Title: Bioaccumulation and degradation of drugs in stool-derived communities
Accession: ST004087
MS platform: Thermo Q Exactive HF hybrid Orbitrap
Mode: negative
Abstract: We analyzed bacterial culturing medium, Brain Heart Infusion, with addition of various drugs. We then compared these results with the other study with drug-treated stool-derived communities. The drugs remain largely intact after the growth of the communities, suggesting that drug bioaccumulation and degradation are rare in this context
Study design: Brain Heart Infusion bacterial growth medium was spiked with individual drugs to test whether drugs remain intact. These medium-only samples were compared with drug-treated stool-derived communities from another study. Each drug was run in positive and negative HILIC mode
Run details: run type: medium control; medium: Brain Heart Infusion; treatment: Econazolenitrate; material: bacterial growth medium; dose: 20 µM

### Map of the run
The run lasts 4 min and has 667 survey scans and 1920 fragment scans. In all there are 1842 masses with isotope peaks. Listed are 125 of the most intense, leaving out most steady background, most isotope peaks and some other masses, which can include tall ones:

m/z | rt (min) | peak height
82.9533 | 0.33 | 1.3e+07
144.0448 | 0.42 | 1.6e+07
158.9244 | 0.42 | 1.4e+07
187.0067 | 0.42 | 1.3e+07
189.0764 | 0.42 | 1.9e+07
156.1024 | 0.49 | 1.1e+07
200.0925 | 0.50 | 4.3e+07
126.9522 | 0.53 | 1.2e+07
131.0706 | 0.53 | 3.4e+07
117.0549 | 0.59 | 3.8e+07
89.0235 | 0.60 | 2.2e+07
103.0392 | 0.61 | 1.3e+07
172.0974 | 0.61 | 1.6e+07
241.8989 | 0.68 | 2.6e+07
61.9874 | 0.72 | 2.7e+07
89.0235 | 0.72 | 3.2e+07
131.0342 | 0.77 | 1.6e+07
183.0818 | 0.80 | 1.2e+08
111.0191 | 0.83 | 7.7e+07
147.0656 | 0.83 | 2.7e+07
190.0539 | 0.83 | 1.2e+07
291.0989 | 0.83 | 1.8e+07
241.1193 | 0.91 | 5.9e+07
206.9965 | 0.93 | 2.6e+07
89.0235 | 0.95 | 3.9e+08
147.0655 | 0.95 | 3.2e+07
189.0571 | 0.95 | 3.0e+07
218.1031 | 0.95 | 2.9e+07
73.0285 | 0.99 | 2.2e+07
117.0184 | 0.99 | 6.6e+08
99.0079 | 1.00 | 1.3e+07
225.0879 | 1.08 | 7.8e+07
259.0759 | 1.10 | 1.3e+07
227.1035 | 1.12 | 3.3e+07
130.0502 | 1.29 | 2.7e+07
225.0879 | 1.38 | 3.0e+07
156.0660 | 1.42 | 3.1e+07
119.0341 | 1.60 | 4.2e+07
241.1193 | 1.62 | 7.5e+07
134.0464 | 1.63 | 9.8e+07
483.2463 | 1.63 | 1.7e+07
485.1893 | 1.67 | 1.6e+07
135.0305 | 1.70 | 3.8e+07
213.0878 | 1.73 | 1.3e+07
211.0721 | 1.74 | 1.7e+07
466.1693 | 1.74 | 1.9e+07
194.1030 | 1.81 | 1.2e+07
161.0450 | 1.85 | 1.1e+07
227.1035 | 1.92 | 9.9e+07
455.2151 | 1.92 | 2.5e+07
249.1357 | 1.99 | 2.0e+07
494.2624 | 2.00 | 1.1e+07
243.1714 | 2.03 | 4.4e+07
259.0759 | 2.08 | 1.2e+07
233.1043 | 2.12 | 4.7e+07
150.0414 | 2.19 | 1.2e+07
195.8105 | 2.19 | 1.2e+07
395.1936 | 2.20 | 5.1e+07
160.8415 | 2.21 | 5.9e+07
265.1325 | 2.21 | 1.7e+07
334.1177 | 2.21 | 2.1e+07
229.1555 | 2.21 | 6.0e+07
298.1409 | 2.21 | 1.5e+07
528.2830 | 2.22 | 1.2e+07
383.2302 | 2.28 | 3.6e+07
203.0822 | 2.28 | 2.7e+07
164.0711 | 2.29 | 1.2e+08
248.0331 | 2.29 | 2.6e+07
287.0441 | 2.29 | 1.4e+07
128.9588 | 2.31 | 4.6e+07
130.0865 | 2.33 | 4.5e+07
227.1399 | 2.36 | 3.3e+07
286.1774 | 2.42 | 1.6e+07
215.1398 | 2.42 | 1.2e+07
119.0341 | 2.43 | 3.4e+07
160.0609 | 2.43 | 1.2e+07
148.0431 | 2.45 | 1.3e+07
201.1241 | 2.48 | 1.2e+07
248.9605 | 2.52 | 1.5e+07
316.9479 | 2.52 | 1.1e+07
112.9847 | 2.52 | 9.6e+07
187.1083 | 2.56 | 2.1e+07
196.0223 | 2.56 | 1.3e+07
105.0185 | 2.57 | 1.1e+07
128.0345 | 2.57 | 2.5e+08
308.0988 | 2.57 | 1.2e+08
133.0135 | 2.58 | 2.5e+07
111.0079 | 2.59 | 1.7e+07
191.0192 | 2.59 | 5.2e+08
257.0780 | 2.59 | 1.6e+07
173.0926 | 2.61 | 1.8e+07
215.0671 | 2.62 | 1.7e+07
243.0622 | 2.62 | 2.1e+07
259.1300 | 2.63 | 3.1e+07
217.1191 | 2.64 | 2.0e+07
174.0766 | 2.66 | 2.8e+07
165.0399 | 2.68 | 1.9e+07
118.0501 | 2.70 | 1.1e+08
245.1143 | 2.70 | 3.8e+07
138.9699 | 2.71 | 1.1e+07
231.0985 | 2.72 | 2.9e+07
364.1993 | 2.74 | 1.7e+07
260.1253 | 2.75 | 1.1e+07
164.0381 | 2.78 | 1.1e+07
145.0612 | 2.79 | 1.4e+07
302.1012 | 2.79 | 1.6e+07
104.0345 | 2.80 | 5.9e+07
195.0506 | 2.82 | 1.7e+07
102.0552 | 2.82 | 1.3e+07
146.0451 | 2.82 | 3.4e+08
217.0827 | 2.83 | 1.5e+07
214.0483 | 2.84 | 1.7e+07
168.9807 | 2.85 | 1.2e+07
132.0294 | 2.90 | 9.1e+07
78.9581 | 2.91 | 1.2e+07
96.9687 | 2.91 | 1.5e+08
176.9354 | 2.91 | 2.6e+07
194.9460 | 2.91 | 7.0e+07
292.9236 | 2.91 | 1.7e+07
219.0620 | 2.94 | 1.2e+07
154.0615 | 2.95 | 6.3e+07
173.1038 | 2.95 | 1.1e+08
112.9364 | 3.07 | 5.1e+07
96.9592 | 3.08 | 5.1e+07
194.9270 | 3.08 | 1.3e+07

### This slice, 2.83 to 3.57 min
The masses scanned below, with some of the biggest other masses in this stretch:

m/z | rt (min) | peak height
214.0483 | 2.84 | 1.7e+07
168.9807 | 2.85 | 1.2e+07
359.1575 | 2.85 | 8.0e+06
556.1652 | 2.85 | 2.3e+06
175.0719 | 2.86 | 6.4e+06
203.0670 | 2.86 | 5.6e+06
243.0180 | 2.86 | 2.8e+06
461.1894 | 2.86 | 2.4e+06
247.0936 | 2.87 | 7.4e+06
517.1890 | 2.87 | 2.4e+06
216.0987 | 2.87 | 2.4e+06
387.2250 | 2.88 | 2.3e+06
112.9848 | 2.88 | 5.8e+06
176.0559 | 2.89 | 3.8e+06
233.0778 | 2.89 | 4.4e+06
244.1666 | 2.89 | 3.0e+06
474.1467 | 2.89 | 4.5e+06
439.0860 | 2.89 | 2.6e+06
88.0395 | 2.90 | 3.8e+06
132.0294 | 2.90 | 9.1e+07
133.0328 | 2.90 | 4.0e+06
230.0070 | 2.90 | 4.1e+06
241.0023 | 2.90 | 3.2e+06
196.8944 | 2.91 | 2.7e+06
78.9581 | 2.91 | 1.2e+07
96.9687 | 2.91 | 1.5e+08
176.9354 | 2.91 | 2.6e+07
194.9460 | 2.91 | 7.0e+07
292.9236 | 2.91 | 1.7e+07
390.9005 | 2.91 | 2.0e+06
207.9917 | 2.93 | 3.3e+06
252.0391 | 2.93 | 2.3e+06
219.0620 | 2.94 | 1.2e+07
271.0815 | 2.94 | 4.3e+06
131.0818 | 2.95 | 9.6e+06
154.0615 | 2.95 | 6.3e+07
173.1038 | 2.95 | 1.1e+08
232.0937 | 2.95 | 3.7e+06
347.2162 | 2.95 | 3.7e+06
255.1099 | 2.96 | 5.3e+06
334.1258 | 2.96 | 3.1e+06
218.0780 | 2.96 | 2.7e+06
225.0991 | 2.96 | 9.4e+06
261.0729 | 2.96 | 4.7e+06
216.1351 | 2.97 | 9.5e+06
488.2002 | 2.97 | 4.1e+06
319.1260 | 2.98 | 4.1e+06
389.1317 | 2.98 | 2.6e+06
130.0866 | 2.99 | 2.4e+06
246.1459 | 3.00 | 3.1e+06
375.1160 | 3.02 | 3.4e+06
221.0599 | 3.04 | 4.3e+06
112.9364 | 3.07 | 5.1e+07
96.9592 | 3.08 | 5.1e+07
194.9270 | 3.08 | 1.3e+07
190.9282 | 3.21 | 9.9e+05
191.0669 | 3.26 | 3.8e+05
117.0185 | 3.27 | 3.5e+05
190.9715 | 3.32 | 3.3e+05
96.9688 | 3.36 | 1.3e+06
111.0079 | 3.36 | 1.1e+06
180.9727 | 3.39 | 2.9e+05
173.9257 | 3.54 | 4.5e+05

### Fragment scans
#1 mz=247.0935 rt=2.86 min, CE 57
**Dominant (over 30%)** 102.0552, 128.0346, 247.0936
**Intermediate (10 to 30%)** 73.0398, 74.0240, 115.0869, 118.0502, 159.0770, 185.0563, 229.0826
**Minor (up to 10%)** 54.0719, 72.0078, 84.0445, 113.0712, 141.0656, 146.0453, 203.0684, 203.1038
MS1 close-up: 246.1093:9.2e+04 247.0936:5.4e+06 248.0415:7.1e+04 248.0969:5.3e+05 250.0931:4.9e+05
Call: Tentatively Thr-Glu, CC(O)C(N)C(=O)NC(CCC(=O)O)C(=O)O or a related isomer (C9H16N2O6, [M-H]-). (p = 0.66). Likely class: Carboxylic acids and derivatives.
Peak formulas, by exact mass: m/z 72.0078 C2H2NO2-; m/z 73.0398 C2H5N2O-; m/z 74.0240 C2H4NO2-; m/z 84.0445 C4H6NO-; m/z 102.0552 C4H8NO2-; m/z 115.0869 C5H11N2O-; m/z 118.0502 C4H8NO3-; m/z 128.0346 C5H6NO3-; m/z 141.0656 C6H9N2O2-; m/z 146.0453 C5H8NO4-; m/z 159.0770 C6H11N2O3-; m/z 185.0563 C7H9N2O4-; m/z 203.1038 C8H15N2O4-; m/z 229.0826 C9H13N2O5-; m/z 247.0936 C9H15N2O6- (precursor)

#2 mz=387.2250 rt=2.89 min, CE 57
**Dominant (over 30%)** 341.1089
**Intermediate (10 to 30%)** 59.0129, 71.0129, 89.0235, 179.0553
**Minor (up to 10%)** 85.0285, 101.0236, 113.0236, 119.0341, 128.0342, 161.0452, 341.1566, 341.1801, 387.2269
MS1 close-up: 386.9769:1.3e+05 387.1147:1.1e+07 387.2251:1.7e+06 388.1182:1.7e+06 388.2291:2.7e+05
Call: Reads as magnesium adduct ion (MgC15H38NO6Cl-). (p = 0.51) The spectrum may be mixed.

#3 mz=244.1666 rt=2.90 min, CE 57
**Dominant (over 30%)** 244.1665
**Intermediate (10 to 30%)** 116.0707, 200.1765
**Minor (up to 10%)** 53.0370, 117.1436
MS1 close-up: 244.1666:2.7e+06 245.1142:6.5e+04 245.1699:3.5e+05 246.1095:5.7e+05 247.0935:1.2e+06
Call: Ion C11H22N3O3-, likely [M-H]- of C11H23N3O3; structure open. (p = 0.85). Likely class: Carboxylic acids and derivatives. This scan alone may not settle the call.
Peak formulas, by exact mass: m/z 116.0707 C5H10NO2-; m/z 200.1765 C10H22N3O-; m/z 244.1665 C11H22N3O3- (precursor)
Ranked candidates for C11H23N3O3 [M-H]-: Lysylvaline, CC(C)C(NC(=O)C(N)CCCCN)C(=O)O, p=42%; Valyllysine, CC(C)C(N)C(=O)NC(CCCCN)C(=O)O, p=4%; something else, p=54%

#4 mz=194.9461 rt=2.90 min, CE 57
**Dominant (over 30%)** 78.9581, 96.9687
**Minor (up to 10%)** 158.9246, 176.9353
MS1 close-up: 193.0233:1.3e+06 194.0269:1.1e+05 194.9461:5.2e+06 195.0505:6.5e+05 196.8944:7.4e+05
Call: Likely inorganic or metal-containing ion. (p = 0.80)

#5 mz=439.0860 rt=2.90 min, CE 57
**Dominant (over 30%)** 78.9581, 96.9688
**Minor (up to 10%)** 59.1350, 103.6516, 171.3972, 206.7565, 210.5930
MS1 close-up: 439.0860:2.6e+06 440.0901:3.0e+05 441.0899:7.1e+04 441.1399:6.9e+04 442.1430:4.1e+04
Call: Ion formula probably C12H24O15P-. Another ion of the same compound would help confirm this. (p = 0.84).
Peak formulas, by exact mass: m/z 78.9581 O3P-; m/z 96.9688 H2O4P-

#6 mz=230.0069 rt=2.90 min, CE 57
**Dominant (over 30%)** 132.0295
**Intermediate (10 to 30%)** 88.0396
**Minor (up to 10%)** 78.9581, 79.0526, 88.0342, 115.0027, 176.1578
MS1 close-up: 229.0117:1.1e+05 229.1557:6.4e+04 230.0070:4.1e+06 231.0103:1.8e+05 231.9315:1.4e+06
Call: Ion C4H9NO8P-, likely [M-H]- of C4H10NO8P; structure open. (p = 0.87). Likely class: Carboxylic acids and derivatives.
Peak formulas, by exact mass: m/z 78.9581 O3P-; m/z 88.0396 C3H6NO2-; m/z 115.0027 C4H3O4-; m/z 132.0295 C4H6NO4-
Ranked candidates for C4H10NO8P [M-H]-: 2-amino-3,4-dihydroxy-4-phosphonooxybutanoic acid, NC(C(=O)O)C(O)C(O)OP(=O)(O)O, p=28%; NC(CC(O)(O)OP(=O)(O)O)C(=O)O (in silico), p=8%; something else, p=64%

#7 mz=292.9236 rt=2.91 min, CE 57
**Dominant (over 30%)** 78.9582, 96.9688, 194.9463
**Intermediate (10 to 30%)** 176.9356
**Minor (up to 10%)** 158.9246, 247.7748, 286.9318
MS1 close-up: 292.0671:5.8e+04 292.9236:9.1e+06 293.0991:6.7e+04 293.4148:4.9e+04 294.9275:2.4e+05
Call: Likely inorganic or metal-containing ion. (p = 0.80)

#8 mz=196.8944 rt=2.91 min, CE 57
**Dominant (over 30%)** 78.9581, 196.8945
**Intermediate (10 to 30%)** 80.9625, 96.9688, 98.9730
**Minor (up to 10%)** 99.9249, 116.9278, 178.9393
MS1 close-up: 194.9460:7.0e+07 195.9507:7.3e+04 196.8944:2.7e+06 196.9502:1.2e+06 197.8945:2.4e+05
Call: Likely inorganic or metal-containing ion. (p = 0.80)

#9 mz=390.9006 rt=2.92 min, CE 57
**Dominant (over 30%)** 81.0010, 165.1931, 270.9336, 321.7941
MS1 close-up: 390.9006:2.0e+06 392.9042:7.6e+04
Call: Likely inorganic or metal-containing ion. This scan alone may not settle the call. (p = 0.78)

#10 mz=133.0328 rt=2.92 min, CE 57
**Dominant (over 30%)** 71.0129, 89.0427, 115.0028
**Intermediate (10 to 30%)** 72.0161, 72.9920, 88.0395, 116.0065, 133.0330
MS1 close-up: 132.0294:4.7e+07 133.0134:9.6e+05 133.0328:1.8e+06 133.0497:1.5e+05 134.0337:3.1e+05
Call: [M-H]- of C4H7NO4; best candidate, uncertain: Aspartic acid, NC(CC(=O)O)C(=O)O. (p = 0.51) Likely class: Carboxylic acids and derivatives. What was isolated is the M+1 isotope of that ion.

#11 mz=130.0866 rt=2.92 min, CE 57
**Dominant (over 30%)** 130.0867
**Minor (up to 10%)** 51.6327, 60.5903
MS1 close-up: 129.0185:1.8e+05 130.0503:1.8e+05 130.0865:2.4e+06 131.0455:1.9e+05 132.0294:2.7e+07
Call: Ion formula probably C6H12NO2-. This scan alone may not settle the call.

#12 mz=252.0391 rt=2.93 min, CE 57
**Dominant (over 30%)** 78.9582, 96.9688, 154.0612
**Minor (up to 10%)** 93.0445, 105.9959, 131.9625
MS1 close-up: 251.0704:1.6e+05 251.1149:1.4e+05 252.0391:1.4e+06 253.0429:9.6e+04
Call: Ion formula probably C6H11N3O6P-. (p = 0.82). Likely class: Carboxylic acids and derivatives.
Peak formulas, by exact mass: m/z 78.9582 O3P-; m/z 93.0445 C5H5N2-; m/z 96.9688 H2O4P-; m/z 154.0612 C6H8N3O2-

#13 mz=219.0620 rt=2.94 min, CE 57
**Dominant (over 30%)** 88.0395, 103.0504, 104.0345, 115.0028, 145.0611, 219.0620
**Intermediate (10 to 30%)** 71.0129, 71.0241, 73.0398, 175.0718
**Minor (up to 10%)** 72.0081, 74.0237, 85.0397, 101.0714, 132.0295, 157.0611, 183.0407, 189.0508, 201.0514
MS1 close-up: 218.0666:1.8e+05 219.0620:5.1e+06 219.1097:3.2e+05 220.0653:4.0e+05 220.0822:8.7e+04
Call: Tentatively H-ser-asp-oh, NC(CO)C(=O)NC(CC(=O)O)C(=O)O or a related isomer (C7H12N2O6, [M-H]-). (p = 0.63). Likely class: Carboxylic acids and derivatives.
Peak formulas, by exact mass: m/z 71.0129 C3H3O2-; m/z 71.0241 C2H3N2O-; m/z 72.0081 C2H2NO2-; m/z 73.0398 C2H5N2O-; m/z 74.0237 C2H4NO2-; m/z 85.0397 C3H5N2O-; m/z 88.0395 C3H6NO2-; m/z 101.0714 C4H9N2O-; m/z 103.0504 C3H7N2O2-; m/z 104.0345 C3H6NO3-; m/z 115.0028 C4H3O4-; m/z 132.0295 C4H6NO4-; m/z 145.0611 C5H9N2O3-; m/z 157.0611 C6H9N2O3-; m/z 175.0718 C6H11N2O4-; m/z 201.0514 C7H9N2O5-; m/z 219.0620 C7H11N2O6- (precursor)

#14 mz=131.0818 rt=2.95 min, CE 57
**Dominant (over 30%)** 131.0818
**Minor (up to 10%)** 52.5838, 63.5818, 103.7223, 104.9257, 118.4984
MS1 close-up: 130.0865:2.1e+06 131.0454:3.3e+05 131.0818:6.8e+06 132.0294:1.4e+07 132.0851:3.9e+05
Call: Ion formula probably C5H11N2O2-. This scan alone may not settle the call.

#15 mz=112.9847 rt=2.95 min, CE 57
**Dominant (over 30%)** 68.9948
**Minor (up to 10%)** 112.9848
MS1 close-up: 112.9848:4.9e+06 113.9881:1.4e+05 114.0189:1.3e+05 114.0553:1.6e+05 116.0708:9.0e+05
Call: [M-H]- of C2HF3O2, probably Trifluoroacetic acid, O=C(O)C(F)(F)F. (p = 0.77). Likely class: Carboxylic acids and derivatives. This scan alone may not settle the call.
Peak formulas, by exact mass: m/z 68.9948 CF3-; m/z 112.9848 C2F3O2- (precursor)
Ranked candidates for C2HF3O2 [M-H]-: Trifluoroacetic acid, O=C(O)C(F)(F)F, p=77%; something else, p=23%

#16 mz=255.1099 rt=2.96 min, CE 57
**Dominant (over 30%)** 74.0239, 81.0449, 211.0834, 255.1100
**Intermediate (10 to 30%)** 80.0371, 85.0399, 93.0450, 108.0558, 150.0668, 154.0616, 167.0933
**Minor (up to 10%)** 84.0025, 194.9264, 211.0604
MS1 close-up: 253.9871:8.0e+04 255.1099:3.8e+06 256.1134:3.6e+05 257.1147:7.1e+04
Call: Composition C10H15N4O4-; not identified further. (p = 1.00). Likely class: Carboxylic acids and derivatives.
Peak formulas, by exact mass: m/z 74.0239 C2H4NO2-; m/z 81.0449 C4H5N2-; m/z 85.0399 C3H5N2O-; m/z 93.0450 C5H5N2-; m/z 108.0558 C5H6N3-; m/z 150.0668 C7H8N3O-; m/z 154.0616 C6H8N3O2-; m/z 167.0933 C7H11N4O-; m/z 255.1100 C10H15N4O4- (precursor)

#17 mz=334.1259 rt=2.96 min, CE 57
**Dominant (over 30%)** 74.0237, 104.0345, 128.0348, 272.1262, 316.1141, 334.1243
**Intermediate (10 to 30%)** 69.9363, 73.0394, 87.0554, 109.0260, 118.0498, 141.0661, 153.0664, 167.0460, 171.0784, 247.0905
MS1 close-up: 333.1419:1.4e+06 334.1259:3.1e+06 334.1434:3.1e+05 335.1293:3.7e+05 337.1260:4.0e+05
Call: Tentatively Thr-Glu-Ser, CC(O)C(N)C(=O)NC(CCC(=O)O)C(=O)NC(CO)C(=O)O or a related isomer (C12H21N3O8, [M-H]-). (p = 0.56). Likely class: Polypeptides.
Peak formulas, by exact mass: m/z 73.0394 C2H5N2O-; m/z 74.0237 C2H4NO2-; m/z 87.0554 C3H7N2O-; m/z 104.0345 C3H6NO3-; m/z 118.0498 C4H8NO3-; m/z 128.0348 C5H6NO3-; m/z 141.0661 C6H9N2O2-; m/z 153.0664 C7H9N2O2-; m/z 167.0460 C7H7N2O3-; m/z 247.0905 C9H15N2O6-; m/z 316.1141 C12H18N3O7-; m/z 334.1243 C12H20N3O8- (precursor)

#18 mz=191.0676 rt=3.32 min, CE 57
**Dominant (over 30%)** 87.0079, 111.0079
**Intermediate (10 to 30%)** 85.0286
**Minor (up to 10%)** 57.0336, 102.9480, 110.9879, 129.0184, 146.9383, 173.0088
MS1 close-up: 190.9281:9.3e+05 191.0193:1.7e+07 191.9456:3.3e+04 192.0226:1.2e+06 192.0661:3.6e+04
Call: Ion formula probably C6H11N2O5-. (p = 0.80) The spectrum may be mixed.
Peak formulas, by exact mass: m/z 57.0336 C3H5O-; m/z 85.0286 C4H5O2-; m/z 87.0079 C3H3O3-; m/z 111.0079 C5H3O3-; m/z 129.0184 C5H5O4-

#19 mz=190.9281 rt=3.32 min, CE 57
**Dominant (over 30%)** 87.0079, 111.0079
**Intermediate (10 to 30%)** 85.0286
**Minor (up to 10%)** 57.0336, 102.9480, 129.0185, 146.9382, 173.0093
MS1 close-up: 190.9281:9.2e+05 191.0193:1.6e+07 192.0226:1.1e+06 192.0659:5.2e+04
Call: Likely inorganic or metal-containing ion. This scan alone may not settle the call. (p = 0.78) The spectrum may be mixed.

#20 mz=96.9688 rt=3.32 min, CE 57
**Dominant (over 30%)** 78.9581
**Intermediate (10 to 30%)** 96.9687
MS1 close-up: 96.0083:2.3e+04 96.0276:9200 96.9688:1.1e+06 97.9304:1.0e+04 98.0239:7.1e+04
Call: Ion formula probably CH2ClO3-. This scan alone may not settle the call. (p = 0.79).
Peak formulas, by exact mass: m/z 78.9581 CClO2-; m/z 96.9687 CH2ClO3- (precursor)

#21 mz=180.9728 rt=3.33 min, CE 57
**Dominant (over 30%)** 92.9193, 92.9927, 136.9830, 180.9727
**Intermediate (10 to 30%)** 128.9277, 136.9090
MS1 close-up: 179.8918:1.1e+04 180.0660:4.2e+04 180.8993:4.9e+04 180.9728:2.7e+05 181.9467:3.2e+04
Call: Likely inorganic or metal-containing ion. (p = 0.80)

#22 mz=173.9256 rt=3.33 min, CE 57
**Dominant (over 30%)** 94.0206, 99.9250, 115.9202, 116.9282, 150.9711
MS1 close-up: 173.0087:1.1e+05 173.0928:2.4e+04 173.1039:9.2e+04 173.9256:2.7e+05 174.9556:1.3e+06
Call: Likely metal adduct ion. (p = 0.86)

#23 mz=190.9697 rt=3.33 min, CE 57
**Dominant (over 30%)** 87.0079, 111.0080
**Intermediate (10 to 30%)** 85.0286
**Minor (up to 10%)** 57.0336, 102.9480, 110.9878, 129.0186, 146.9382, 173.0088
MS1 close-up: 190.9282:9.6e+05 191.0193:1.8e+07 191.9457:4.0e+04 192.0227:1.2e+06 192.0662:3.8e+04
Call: No confident formula. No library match. The spectrum may be mixed.

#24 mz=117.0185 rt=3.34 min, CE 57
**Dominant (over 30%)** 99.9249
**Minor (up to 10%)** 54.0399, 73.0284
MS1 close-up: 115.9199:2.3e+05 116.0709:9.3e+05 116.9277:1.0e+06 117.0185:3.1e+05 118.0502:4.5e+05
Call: Ion formula probably C4H5O4-. The spectrum may be mixed.

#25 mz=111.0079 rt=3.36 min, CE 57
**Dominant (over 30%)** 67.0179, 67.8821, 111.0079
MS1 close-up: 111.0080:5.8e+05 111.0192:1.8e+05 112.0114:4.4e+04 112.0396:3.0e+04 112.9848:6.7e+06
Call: Ion C5H3O3-, likely [M-H]- of C5H4O3; structure open. This scan alone may not settle the call. (p = 0.73).
Peak formulas, by exact mass: m/z 67.0179 C4H3O-; m/z 111.0079 C5H3O3- (precursor)
Ranked candidates for C5H4O3 [M-H]-: 3-Furoic acid, O=C(O)c1ccoc1, p=29%; 2-Furoic acid, O=C(O)c1ccco1, p=7%; Itaconic anhydride, C=C1CC(=O)OC1=O, p=5%; 5-oxo-2H-furan-3-carbaldehyde, O=CC1=CC(=O)OC1, p=3%; something else, p=56%

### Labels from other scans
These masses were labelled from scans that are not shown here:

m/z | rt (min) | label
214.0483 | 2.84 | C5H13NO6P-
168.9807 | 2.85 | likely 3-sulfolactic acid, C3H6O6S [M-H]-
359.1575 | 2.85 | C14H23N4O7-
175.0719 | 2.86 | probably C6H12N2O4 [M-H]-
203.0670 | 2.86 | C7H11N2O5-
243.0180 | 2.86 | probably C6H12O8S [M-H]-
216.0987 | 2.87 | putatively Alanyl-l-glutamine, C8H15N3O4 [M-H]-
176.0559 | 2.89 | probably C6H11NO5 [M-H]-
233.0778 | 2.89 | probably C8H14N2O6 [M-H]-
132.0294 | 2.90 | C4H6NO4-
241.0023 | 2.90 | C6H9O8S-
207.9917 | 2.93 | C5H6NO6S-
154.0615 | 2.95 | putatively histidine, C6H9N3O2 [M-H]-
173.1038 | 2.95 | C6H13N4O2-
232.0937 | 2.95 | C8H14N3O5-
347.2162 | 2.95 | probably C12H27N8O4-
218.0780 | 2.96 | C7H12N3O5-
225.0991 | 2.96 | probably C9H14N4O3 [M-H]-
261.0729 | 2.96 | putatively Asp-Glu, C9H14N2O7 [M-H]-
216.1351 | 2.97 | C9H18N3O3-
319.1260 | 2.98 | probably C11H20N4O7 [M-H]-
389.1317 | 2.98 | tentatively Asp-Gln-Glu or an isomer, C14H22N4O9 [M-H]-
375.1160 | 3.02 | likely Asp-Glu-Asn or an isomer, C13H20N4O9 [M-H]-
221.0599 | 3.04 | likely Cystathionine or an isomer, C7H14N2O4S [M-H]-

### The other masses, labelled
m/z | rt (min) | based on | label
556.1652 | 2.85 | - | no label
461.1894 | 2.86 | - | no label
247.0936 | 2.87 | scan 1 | tentatively Thr-Glu or an isomer, C9H16N2O6 [M-H]-
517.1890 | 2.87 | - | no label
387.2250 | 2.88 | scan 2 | probably a magnesium adduct ion
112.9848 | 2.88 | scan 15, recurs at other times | likely Trifluoroacetic acid, C2HF3O2 [M-H]-, usually a lab contaminant (perhaps background, or a peak's tail)
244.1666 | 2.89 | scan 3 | probably C11H23N3O3 [M-H]-
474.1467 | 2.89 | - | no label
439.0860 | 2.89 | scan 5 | tentatively C12H24O15P-
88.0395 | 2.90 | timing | probably an in-source fragment of the molecule that gives 230.0070 (C4H10NO8P)
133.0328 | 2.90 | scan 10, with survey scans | probably an isotope peak of 132.0294
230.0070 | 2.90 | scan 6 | probably C4H10NO8P [M-H]-
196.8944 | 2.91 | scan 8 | probably an inorganic or metal-containing ion
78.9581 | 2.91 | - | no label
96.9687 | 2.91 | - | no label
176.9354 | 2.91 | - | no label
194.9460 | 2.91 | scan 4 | probably an inorganic or metal-containing ion
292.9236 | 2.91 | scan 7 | probably an inorganic or metal-containing ion
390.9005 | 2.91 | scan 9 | probably an inorganic or metal-containing ion
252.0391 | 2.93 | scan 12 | tentatively C6H11N3O6P-
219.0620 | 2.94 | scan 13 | tentatively H-ser-asp-oh or an isomer, C7H12N2O6 [M-H]-
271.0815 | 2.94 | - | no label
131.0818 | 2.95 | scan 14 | tentatively C5H11N2O2-
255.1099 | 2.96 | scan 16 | C10H15N4O4-
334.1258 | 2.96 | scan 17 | tentatively Thr-Glu-Ser or an isomer, C12H21N3O8 [M-H]-
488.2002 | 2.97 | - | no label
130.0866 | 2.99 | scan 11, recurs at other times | tentatively C6H12NO2- (perhaps background, or a peak's tail)
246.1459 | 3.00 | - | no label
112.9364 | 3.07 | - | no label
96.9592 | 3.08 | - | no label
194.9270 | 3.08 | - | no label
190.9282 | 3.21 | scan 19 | probably an inorganic or metal-containing ion
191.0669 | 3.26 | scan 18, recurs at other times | tentatively C6H11N2O5- (the spectrum may be mixed) (perhaps background, or a peak's tail)
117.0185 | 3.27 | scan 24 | tentatively C4H5O4- (the spectrum may be mixed)
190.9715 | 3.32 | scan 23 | no label
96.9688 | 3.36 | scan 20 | tentatively CH2ClO3-
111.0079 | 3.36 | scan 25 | probably C5H4O3 [M-H]-
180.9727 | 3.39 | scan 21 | probably an inorganic or metal-containing ion
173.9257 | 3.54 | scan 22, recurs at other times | probably a metal adduct ion (perhaps background, or a peak's tail)

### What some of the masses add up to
- At 2.90 min, 2 masses probably come from one molecule, C4H10NO8P: 230.0070 [M-H]- and 88.0395 fragment.